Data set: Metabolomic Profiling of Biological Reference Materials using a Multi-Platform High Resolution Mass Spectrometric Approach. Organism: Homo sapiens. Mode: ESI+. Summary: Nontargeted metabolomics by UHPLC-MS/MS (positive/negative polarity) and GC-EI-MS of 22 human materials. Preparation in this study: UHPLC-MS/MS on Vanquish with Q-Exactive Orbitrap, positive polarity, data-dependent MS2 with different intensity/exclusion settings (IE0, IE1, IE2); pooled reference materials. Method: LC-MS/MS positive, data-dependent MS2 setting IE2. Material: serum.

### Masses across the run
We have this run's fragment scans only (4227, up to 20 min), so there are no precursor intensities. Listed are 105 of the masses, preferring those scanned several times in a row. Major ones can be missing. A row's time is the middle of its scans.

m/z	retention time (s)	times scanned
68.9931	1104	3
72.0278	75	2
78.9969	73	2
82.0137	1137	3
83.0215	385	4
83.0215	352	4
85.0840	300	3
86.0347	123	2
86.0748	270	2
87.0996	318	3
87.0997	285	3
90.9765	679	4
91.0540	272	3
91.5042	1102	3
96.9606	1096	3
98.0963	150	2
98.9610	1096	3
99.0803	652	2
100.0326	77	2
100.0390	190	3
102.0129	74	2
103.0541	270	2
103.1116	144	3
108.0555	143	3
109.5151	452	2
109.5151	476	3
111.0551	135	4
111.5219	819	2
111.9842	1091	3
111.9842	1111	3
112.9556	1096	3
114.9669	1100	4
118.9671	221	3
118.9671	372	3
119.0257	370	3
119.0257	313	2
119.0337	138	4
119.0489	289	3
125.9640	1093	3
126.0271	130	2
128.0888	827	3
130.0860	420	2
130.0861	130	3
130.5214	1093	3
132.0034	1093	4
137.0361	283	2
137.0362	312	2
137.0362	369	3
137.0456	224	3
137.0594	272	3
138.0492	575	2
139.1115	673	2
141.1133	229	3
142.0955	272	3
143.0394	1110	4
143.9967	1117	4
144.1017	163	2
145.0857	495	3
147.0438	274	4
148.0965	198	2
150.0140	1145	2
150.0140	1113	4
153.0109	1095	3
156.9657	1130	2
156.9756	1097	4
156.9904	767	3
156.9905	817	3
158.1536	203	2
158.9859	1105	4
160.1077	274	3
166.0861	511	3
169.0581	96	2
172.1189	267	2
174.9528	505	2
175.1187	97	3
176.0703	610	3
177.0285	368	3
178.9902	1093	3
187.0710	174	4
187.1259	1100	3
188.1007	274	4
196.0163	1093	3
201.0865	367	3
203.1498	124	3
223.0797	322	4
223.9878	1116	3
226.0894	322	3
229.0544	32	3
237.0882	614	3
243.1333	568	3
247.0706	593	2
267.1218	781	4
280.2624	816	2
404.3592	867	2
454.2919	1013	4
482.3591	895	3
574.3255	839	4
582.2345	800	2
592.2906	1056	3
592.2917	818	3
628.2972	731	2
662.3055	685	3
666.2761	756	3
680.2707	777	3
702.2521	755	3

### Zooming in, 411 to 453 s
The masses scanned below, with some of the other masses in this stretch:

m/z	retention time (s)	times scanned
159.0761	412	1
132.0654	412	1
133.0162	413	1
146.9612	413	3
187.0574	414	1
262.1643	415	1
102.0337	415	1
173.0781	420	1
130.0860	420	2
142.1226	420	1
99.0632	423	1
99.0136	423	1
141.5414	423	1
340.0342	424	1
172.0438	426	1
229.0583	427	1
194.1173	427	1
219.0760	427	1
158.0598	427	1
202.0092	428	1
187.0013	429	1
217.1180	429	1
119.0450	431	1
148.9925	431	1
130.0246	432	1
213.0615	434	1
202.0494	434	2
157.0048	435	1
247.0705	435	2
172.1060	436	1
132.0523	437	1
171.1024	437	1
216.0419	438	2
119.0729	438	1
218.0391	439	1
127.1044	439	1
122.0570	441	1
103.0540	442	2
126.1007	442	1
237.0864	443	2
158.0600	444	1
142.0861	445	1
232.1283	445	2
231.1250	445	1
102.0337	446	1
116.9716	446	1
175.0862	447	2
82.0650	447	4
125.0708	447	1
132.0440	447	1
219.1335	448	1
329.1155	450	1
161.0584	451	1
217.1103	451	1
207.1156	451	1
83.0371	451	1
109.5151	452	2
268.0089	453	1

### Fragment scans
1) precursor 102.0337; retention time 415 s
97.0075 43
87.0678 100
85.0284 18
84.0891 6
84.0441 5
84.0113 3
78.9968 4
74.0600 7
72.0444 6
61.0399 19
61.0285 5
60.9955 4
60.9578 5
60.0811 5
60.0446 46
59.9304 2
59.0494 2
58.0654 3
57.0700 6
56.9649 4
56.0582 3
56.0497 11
Best ion formula, uncertain: C7H4N+. Another ion of the same compound would help confirm this. Much of the strong signal is not assigned to this ion.

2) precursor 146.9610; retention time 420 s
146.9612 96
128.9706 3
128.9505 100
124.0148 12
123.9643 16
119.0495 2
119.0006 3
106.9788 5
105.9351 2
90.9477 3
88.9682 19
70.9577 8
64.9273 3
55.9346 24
Reads as inorganic or metal-containing ion. Estimated probability 0.80.

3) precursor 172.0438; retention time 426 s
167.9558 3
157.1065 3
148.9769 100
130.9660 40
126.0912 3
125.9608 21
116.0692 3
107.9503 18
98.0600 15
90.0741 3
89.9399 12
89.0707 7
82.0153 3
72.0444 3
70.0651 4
Fragments with one fitting formula: 98.0600 C5H8NO+. No confident formula. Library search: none.

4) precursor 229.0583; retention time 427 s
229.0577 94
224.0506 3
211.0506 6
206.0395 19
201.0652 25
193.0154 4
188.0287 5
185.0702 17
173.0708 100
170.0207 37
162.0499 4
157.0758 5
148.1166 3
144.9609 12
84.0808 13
Best ion formula, uncertain: C10H10N2NaO3+. Another ion of the same compound would help confirm this. Estimated probability 0.83.
Fragment ions:
- 229.0577 = C10H10N2NaO3+ precursor
- 170.0207 = C8H5NNaO2+ (loss of C2H5NO)

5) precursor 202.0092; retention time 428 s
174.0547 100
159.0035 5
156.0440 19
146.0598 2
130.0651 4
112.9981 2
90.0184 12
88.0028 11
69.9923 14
Best ion formula, uncertain: C5H4N3O6+. The call may need more than this one scan. Much of the strong signal is not assigned to this ion.

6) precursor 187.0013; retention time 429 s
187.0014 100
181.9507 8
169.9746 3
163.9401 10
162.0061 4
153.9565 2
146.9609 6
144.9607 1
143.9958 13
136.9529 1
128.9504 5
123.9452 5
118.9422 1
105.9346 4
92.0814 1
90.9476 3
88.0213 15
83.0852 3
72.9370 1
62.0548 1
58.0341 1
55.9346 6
Reads as inorganic or metal-containing ion. Estimated probability 0.80.

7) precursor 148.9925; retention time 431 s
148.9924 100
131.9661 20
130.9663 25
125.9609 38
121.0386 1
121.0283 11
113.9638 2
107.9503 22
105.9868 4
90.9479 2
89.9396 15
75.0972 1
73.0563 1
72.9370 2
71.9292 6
Reads as inorganic or metal-containing ion. Estimated probability 0.80.

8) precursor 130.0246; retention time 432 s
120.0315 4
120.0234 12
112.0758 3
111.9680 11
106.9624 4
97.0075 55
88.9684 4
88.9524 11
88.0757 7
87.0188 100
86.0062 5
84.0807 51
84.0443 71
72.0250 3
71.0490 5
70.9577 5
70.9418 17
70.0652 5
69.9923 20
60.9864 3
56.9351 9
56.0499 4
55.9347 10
C3H4N3O3+; most likely C3H3N3O3 as [M+H]+. No structure assigned. Much of the strong signal is not assigned to this ion.

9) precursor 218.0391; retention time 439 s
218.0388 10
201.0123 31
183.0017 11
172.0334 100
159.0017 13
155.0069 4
Best ion formula, uncertain: C9H11ClNO3+. The selected precursor is its M+2 isotope peak.

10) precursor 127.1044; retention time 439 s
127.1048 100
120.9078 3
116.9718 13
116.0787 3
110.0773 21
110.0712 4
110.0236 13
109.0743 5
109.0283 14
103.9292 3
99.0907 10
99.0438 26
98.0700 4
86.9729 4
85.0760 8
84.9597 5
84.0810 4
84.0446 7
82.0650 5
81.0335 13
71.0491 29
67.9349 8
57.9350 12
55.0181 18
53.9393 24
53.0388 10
Losses from the precursor: NH3 to 110.0773. No confident formula. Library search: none.

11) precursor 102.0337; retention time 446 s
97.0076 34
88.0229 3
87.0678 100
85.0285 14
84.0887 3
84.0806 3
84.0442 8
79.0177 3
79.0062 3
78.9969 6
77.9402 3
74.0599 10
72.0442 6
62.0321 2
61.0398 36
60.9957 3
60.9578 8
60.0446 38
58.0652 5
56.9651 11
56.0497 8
Best ion formula, uncertain: C7H4N+. Another ion of the same compound would help confirm this. Much of the strong signal is not assigned to this ion.

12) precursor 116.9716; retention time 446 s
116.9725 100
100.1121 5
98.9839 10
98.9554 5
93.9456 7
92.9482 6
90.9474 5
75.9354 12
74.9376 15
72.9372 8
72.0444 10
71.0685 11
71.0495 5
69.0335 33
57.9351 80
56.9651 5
Reads as inorganic or metal-containing ion. Estimated probability 0.80.

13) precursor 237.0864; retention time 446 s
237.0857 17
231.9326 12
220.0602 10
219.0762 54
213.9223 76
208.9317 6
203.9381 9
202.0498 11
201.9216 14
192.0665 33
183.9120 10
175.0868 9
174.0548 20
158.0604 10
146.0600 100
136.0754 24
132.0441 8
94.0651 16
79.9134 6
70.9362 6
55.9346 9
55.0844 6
Tentatively Formylkynurenine, NC(CC(=O)c1ccccc1NC=O)C(=O)O (C11H12N2O4, [M+H]+). Estimated probability 0.65. Likely class: Organooxygen compounds.
Structure candidates for C11H12N2O4 [M+H]+, most likely first:
- Formylkynurenine, NC(CC(=O)c1ccccc1NC=O)C(=O)O 0.65
- 4-(2-aminophenyl)-2-formamido-4-oxobutanoic acid, Nc1ccccc1C(=O)CC(NC=O)C(=O)O 0.05
- none of these 0.30
Fragment ions:
- 237.0857 = C11H13N2O4+ precursor
- 220.0602 = C11H10NO4+ (loss of NH3)
- 219.0762 = C11H11N2O3+ (loss of H2O)
- 202.0498 = C11H8NO3+ (loss of H2O + NH3)
- 175.0868 = C10H11N2O+ (loss of CH2O3)
- 174.0548 = C10H8NO2+ (loss of CH5NO2)
- 158.0604 = C10H8NO+ (loss of CH5NO3)
- 146.0600 = C9H8NO+ (loss of C2H5NO3)
- 136.0754 = C8H10NO+
- 132.0441 = C8H6NO+
- 94.0651 = C6H8N+

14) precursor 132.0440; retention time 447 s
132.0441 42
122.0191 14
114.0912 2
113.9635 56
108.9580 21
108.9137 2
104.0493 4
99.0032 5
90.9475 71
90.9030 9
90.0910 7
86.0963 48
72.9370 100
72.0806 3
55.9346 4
Best ion formula, uncertain: C8H6NO+. May be an in-source fragment. Much of the strong signal is not assigned to this ion.

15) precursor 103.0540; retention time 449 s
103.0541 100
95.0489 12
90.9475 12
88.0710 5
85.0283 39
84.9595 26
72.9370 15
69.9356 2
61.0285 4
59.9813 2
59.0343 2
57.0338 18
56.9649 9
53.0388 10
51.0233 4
Ion formula C8H7+; adduct and structure open. This scan alone may not settle the call.

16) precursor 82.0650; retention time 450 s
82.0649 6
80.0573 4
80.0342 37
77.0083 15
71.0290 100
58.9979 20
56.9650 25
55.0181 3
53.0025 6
Ion formula C5H8N+; adduct and structure open. Another ion of the same compound would help confirm this. Much of the strong signal is not assigned to this ion.

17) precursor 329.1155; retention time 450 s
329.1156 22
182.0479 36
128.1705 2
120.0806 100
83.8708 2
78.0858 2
Best ion formula, uncertain: C17H18ClN4O+. Estimated probability 0.67.
Structure candidates for C17H17ClN4O [M+H]+, most likely first:
- Cc1cc(CN2C=NN(c3ccc(Cl)cc3)C2C=O)ccc1N 0.12
- Cc1cc(CN2C=NN(c3cccc(Cl)c3)C2C=O)ccc1N 0.06
- Cc1cc(CN2C=NN(c3ccccc3Cl)C2C=O)ccc1N 0.06
- Cc1cc(CN2N=CN(c3ccccc3Cl)C2C=O)ccc1N 0.03
- none of these 0.73
Fragment ions:
- 329.1156 = C17H18ClN4O+ precursor
- 182.0479 = C8H9ClN3+
- 120.0806 = C8H10N+

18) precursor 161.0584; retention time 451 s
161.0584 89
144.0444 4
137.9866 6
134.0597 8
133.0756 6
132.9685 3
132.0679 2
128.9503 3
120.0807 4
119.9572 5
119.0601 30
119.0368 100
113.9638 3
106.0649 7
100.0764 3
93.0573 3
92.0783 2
Ion formula C5H10ClN4+; adduct and structure open. This scan alone may not settle the call. Estimated probability 0.91.
Fragment ions:
- 161.0584 = C5H10ClN4+ precursor
- 119.0368 = C4H8ClN2+ (loss of CH2N2)

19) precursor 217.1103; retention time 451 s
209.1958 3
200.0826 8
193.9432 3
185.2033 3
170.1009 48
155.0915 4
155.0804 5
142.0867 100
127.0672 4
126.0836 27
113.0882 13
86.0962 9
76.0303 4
Fragments with one fitting formula: 86.0962 C5H12N+. No confident formula. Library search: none.

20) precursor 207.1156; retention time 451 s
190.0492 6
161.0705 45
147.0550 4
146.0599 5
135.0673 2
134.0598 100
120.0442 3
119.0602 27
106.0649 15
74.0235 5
Fragments with one fitting formula: 74.0235 C2H4NO2+. No confident formula. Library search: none.

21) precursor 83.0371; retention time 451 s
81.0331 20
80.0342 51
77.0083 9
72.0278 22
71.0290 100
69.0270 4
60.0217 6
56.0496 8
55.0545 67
No confident formula. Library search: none.

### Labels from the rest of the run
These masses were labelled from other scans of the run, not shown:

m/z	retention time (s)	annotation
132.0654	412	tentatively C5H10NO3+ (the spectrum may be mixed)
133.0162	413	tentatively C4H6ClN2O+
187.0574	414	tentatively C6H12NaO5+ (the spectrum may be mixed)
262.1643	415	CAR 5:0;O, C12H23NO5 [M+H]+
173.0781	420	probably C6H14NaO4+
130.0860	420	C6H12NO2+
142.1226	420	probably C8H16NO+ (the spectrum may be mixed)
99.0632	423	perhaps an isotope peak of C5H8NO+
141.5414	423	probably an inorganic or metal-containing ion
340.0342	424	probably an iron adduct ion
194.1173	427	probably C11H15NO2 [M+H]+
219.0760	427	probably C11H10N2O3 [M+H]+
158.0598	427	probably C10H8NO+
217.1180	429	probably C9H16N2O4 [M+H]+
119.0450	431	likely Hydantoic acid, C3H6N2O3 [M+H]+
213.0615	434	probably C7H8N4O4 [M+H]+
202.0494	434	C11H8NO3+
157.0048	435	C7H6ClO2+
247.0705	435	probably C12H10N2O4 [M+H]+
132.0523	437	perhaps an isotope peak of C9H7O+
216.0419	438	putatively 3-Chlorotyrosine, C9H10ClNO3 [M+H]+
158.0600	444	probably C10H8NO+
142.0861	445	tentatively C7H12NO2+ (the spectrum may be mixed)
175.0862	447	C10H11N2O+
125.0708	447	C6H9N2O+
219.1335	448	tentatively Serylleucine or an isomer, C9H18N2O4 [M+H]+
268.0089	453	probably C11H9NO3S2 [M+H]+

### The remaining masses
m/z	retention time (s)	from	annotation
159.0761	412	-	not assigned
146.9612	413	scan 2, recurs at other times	probably an inorganic or metal-containing ion (perhaps background, or a peak's tail)
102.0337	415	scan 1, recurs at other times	tentatively C7H4N+ (the spectrum may be mixed) (perhaps background, or a peak's tail)
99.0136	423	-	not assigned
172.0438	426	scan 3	not assigned
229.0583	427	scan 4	tentatively C10H10N2NaO3+
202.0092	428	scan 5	tentatively C5H4N3O6+ (the spectrum may be mixed)
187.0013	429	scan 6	probably an inorganic or metal-containing ion
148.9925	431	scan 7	probably an inorganic or metal-containing ion
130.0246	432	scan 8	probably C3H3N3O3 [M+H]+ (the spectrum may be mixed)
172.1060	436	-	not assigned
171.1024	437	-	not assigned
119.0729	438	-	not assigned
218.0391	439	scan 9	perhaps an isotope peak of C9H11ClNO3+
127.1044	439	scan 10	not assigned
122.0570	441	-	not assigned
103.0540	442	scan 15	probably C8H7+
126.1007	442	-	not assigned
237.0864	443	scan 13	tentatively Formylkynurenine, C11H12N2O4 [M+H]+
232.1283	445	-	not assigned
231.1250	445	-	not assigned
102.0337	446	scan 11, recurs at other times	tentatively C7H4N+ (the spectrum may be mixed) (perhaps background, or a peak's tail)
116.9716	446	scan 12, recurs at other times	probably an inorganic or metal-containing ion (perhaps background, or a peak's tail)
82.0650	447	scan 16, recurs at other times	probably C5H8N+ (the spectrum may be mixed) (perhaps background, or a peak's tail)
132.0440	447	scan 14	tentatively C8H6NO+ (the spectrum may be mixed)
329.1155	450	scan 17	tentatively C17H18ClN4O+
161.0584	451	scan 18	probably C5H10ClN4+
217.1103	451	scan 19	not assigned
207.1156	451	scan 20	not assigned
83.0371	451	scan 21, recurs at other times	not assigned (perhaps background, or a peak's tail)
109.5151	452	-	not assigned